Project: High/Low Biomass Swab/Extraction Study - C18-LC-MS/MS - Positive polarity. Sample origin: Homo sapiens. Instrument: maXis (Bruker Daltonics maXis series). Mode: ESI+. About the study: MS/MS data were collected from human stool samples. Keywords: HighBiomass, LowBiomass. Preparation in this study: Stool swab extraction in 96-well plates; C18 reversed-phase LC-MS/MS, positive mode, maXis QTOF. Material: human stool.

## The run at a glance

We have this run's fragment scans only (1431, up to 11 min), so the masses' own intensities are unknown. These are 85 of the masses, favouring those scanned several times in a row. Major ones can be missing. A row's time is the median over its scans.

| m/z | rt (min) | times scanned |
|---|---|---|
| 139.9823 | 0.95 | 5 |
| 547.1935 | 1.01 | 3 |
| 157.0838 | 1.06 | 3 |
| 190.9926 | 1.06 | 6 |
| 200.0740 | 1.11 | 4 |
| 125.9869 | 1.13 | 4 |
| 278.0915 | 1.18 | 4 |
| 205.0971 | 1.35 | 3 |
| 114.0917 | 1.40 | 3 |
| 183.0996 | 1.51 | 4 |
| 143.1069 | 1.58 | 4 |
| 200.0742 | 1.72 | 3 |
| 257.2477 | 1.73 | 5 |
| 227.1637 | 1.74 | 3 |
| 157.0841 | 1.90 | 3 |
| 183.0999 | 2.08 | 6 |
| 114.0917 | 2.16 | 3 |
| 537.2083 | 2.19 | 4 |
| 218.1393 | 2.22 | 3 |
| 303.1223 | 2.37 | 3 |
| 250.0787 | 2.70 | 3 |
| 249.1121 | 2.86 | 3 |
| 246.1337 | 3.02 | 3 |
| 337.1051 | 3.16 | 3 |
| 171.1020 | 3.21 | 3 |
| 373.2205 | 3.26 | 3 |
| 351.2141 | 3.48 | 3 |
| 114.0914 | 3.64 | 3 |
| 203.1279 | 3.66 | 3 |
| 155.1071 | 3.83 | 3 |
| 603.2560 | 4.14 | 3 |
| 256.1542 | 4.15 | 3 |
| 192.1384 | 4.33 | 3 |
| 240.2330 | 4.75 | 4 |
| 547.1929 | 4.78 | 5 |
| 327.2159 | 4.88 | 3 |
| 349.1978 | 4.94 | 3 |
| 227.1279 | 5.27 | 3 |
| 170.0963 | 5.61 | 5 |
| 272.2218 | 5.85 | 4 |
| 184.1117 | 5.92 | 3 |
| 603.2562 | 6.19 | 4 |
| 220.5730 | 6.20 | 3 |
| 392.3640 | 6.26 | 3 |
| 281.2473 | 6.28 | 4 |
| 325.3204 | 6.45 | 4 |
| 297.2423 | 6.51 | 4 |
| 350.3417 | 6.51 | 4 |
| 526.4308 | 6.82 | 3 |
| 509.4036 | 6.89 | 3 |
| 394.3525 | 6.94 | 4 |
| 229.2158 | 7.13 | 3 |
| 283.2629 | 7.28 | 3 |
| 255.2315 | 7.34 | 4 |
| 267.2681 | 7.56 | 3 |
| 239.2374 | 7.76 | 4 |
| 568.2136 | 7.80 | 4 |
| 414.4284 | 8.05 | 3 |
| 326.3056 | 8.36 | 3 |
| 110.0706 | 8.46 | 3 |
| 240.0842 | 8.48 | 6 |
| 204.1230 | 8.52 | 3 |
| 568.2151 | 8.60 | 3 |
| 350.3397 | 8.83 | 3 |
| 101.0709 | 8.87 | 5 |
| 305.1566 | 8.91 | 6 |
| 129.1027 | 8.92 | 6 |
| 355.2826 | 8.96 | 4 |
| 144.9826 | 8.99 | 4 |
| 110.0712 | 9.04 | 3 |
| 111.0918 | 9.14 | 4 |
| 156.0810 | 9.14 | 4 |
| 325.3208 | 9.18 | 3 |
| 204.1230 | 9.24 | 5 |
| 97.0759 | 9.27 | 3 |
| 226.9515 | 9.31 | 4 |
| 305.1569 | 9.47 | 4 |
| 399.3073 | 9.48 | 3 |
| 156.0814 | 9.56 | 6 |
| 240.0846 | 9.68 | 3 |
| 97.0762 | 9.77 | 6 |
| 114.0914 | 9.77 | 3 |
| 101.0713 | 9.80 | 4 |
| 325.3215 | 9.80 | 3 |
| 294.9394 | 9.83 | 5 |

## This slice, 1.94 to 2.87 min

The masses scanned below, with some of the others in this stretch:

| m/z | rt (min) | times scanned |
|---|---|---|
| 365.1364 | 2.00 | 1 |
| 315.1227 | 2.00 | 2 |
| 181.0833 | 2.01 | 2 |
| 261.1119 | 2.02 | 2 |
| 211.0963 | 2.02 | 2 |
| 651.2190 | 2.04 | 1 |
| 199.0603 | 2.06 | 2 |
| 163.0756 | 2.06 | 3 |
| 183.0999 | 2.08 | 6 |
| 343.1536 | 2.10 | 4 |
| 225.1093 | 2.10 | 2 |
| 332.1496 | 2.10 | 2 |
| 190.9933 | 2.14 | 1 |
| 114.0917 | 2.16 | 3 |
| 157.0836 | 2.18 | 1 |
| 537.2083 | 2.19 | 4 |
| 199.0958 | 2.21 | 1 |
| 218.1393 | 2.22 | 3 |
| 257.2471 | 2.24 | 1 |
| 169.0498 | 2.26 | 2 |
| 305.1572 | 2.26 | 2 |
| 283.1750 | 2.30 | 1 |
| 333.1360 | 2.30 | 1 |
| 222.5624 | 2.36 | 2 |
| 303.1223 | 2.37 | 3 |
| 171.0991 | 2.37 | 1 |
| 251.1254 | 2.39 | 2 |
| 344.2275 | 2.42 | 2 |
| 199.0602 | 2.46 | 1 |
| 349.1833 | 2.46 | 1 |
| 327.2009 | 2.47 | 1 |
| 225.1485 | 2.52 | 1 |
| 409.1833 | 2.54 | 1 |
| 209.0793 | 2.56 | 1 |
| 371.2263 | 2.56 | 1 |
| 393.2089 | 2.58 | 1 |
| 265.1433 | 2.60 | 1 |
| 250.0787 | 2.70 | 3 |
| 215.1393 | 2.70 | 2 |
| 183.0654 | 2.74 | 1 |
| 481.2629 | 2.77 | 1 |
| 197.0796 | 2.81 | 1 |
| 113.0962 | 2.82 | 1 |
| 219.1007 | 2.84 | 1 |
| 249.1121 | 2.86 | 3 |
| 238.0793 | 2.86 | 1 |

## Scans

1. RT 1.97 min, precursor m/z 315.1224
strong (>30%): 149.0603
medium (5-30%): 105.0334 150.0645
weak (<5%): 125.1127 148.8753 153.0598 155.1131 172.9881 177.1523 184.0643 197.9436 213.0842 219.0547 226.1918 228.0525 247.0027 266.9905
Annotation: [M+H]+ of C18H18O5; best candidate, uncertain: Diethylene glycol dibenzoate, O=C(OCCOCCOC(=O)c1ccccc1)c1ccccc1. This scan alone may not settle the call. (p = 0.59).
Structure candidates for C18H18O5 [M+H]+, most likely first: Diethylene glycol dibenzoate, O=C(OCCOCCOC(=O)c1ccccc1)c1ccccc1, p=0.59 | other, p=0.41

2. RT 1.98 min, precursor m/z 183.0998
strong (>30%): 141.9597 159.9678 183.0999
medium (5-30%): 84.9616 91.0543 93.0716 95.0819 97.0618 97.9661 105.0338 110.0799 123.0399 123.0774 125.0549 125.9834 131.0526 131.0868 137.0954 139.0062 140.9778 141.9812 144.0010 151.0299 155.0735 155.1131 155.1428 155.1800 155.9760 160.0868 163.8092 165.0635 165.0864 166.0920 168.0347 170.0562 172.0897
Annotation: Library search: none. No confident formula. Mass differences fit C2H4O2 to 123.0774. By mass alone: 91.0543 C7H7+.

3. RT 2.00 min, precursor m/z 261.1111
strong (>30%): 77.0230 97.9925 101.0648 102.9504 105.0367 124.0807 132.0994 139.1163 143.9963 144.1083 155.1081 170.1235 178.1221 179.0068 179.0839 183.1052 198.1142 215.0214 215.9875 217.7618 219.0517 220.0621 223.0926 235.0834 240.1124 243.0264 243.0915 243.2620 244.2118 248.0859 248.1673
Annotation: Ion formula probably C13H18NaO4+. Another ion of the same compound would help confirm this.

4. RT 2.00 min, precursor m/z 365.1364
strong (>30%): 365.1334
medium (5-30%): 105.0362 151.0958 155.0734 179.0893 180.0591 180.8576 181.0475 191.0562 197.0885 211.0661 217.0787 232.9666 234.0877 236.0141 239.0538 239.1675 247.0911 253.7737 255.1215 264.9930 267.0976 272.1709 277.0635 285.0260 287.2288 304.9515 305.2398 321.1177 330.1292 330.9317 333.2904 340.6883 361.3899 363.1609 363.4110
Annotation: Composition C20H22NaO5+; not identified further. Another ion of the same compound would help confirm this.

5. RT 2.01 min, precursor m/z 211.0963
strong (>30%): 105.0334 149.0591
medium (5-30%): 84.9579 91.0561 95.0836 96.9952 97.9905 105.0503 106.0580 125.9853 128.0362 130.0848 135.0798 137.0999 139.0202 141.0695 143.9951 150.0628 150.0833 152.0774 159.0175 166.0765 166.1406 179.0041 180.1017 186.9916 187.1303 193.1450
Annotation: Fragment formulas: 149.0591 C9H9O2+, 135.0798 C9H11O+, 105.0334 C7H5O+. Ion formula probably C11H15O4+. (p = 0.57).
Structure candidates for C11H14O4 [M+H]+, most likely first: 2-(2-Hydroxyethoxy)ethyl benzoate, O=C(OCCOCCO)c1ccccc1, p=0.29 | other, p=0.71

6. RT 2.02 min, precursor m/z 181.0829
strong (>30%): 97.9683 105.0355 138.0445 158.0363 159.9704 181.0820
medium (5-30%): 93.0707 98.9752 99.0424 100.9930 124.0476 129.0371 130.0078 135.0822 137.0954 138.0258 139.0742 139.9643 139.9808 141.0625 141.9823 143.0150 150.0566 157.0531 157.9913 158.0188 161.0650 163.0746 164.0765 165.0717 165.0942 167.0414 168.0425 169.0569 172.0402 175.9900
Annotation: Ion formula probably C8H14NaO3+. Another ion of the same compound would help confirm this. Much of the strong signal is not assigned to this ion.

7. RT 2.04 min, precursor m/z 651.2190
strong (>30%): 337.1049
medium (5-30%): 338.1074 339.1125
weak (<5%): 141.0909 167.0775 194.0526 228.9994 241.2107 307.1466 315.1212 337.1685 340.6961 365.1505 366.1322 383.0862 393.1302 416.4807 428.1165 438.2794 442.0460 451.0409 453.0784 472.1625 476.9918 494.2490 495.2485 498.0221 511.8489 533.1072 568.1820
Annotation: [2M+Na]+ of C18H18O5; best candidate, uncertain: Diethylene glycol dibenzoate, O=C(OCCOCCOC(=O)c1ccccc1)c1ccccc1. Another ion of the same compound would help confirm this. (p = 0.62)

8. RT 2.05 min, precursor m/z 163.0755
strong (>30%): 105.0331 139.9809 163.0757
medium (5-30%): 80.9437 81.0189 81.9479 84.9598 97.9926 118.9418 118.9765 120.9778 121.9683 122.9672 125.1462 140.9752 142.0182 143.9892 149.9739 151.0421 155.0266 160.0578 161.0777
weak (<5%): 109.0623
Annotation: Ion formula probably C10H11O2+. This scan alone may not settle the call. Much of the strong signal is not assigned to this ion.

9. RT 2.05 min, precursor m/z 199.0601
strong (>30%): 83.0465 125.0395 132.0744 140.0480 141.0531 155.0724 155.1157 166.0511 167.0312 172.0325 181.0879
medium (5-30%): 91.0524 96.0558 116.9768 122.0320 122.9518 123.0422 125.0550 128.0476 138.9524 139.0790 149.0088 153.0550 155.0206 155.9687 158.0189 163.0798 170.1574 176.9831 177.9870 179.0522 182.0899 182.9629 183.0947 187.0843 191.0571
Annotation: Ion formula probably C9H11O5+. Much of the strong signal is not assigned to this ion.

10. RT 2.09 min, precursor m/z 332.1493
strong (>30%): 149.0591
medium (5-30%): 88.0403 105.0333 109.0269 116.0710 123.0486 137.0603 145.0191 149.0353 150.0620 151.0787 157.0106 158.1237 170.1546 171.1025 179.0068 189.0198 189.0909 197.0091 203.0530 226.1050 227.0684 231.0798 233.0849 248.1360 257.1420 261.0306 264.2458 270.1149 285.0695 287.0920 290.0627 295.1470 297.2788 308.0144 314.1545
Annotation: Fragment formulas: 287.0920 C16H15O5+, 227.0684 C14H11O3+, 189.0909 C12H13O2+, 149.0591 C9H9O2+, 137.0603 C8H9O2+, 105.0333 C7H5O+. Ion formula probably C18H22NO5+. (p = 0.70)

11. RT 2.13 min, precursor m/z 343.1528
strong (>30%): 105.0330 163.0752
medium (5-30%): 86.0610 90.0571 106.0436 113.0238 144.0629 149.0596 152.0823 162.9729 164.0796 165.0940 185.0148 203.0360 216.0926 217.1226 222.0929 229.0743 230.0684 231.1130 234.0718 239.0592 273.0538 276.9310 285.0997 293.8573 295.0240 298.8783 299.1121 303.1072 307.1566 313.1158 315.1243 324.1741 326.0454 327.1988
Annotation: Likely Di(propylene glycol) dibenzoate, CC(COCC(C)OC(=O)c1ccccc1)OC(=O)c1ccccc1 or a close isomer (C20H22O5, [M+H]+). (p = 0.74). Likely class: Benzene and substituted derivatives.
Structure candidates for C20H22O5 [M+H]+, most likely first: Di(propylene glycol) dibenzoate, CC(COCC(C)OC(=O)c1ccccc1)OC(=O)c1ccccc1, p=0.43 | 2-(2-benzoyloxypropoxy)propyl benzoate, CC(COC(=O)c1ccccc1)OCC(C)OC(=O)c1ccccc1, p=0.17 | 3-(3-benzoyloxypropoxy)propyl benzoate, O=C(OCCCOCCCOC(=O)c1ccccc1)c1ccccc1, p=0.07 | other, p=0.33

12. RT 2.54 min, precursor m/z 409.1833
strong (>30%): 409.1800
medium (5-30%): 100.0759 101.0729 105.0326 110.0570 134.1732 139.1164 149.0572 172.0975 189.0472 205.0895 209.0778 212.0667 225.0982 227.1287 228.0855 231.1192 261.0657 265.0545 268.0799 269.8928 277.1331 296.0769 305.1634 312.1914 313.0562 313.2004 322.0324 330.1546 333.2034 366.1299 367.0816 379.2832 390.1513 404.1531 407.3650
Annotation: Ion formula probably C19H30NaO8+. Another ion of the same compound would help confirm this.

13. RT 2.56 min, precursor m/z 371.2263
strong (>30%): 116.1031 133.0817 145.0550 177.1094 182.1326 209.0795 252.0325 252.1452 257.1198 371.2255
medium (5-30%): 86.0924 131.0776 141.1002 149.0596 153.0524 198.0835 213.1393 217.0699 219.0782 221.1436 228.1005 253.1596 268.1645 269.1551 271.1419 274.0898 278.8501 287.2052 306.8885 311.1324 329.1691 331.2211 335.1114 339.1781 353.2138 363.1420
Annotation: Ion formula probably C16H35O9+. This scan alone may not settle the call. Much of the strong signal is not assigned to this ion.

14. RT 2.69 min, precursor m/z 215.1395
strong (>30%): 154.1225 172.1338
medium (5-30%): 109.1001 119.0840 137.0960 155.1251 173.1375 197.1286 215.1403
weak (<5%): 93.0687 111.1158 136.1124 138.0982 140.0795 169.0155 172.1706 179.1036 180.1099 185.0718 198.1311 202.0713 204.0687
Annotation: Ion C10H19N2O3+, likely [M+H]+ of C10H18N2O3; structure open. (p = 0.95).
Structure candidates for C10H18N2O3 [M+H]+, most likely first: Dethiobiotin, CC1NC(=O)NC1CCCCCC(=O)O, p=0.38 | 2-[1-[(carbamoylamino)methyl]cyclohexyl]acetic acid, NC(=O)NCC1(CC(=O)O)CCCCC1, p=0.16 | other, p=0.46

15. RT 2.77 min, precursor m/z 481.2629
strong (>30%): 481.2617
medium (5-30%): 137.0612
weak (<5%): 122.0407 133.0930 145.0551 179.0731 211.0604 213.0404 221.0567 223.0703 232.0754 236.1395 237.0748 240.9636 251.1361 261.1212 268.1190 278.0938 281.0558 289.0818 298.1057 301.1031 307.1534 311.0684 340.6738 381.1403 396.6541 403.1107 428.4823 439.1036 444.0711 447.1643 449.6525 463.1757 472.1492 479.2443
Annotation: Composition C20H42NaO11+; not identified further. Another ion of the same compound would help confirm this.

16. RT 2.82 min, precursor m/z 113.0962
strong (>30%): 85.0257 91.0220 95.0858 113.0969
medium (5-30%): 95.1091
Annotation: Ion C7H13O+, likely [M+H]+ of C7H12O; structure open.

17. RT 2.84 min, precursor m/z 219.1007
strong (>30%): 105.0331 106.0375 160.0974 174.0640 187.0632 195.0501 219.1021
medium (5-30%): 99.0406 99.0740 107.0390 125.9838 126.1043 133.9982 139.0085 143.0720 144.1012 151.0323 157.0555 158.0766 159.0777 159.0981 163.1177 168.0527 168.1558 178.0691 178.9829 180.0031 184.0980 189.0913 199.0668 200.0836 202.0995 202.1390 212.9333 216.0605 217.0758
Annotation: Ion formula probably C13H15O3+. This scan alone may not settle the call. Much of the strong signal is not assigned to this ion.

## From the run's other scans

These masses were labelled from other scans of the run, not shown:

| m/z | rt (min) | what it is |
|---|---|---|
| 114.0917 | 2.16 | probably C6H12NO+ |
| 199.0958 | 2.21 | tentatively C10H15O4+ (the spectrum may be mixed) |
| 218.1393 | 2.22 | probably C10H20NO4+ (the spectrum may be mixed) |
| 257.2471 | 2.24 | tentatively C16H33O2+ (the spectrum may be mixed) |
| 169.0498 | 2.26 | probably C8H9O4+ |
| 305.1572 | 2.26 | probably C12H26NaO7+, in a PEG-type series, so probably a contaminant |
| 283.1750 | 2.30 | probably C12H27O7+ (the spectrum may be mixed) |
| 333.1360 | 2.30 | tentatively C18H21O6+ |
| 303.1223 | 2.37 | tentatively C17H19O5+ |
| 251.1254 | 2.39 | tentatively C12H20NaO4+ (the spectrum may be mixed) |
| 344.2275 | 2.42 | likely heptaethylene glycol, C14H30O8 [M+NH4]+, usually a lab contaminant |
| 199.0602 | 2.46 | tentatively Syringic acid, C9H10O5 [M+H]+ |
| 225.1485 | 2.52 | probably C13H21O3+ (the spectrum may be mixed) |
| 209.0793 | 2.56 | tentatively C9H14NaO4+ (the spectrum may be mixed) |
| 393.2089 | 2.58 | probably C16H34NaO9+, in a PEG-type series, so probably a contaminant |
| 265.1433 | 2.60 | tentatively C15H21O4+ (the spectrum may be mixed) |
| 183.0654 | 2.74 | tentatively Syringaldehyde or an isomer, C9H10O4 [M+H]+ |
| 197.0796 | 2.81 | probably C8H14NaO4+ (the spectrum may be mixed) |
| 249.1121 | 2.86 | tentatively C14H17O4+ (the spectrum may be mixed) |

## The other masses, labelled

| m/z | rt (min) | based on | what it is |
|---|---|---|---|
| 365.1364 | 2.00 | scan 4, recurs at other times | probably C20H22NaO5+ (perhaps background, or a peak's tail) |
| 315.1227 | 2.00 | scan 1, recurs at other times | tentatively Diethylene glycol dibenzoate, C18H18O5 [M+H]+, usually a lab contaminant (perhaps background, or a peak's tail) |
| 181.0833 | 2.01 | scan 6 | tentatively C8H14NaO3+ (the spectrum may be mixed) |
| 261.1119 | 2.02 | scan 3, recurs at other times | tentatively C13H18NaO4+ (perhaps background, or a peak's tail) |
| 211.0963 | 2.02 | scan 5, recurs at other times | tentatively C11H15O4+ (perhaps background, or a peak's tail) |
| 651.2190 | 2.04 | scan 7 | tentatively Diethylene glycol dibenzoate, C18H18O5 [2M+Na]+, usually a lab contaminant |
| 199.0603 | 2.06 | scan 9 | tentatively C9H11O5+ (the spectrum may be mixed) |
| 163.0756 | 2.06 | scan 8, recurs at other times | tentatively C10H11O2+ (the spectrum may be mixed) (perhaps background, or a peak's tail) |
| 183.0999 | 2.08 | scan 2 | no label |
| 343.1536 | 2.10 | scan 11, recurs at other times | likely Di(propylene glycol) dibenzoate or an isomer, C20H22O5 [M+H]+, usually a lab contaminant (perhaps background, or a peak's tail) |
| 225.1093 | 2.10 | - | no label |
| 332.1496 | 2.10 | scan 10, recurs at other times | tentatively C18H22NO5+ (perhaps background, or a peak's tail) |
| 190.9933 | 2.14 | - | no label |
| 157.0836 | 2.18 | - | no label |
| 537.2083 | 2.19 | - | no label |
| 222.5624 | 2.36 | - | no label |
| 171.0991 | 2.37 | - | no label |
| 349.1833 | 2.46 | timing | probably [M+Na]+ of the molecule that gives 344.2275 (likely heptaethylene glycol), usually a lab contaminant |
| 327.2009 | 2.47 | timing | probably [M+H]+ of the molecule that gives 344.2275 (likely heptaethylene glycol), usually a lab contaminant |
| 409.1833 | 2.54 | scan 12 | tentatively C19H30NaO8+ |
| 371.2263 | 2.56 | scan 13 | tentatively C16H35O9+ (the spectrum may be mixed) |
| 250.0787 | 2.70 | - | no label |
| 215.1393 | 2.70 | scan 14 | probably C10H18N2O3 [M+H]+ |
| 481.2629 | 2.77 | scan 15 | probably C20H42NaO11+, in a PEG-type series, so probably a contaminant |
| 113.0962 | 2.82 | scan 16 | probably C7H12O [M+H]+ |
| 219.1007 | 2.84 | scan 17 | tentatively C13H15O3+ (the spectrum may be mixed) |
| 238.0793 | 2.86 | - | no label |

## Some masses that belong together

- At 2.42 min, 3 masses probably come from one molecule, likely heptaethylene glycol (C14H30O8), usually a lab contaminant: 344.2275 [M+NH4]+, 327.2009 [M+H]+ and 349.1833 [M+Na]+.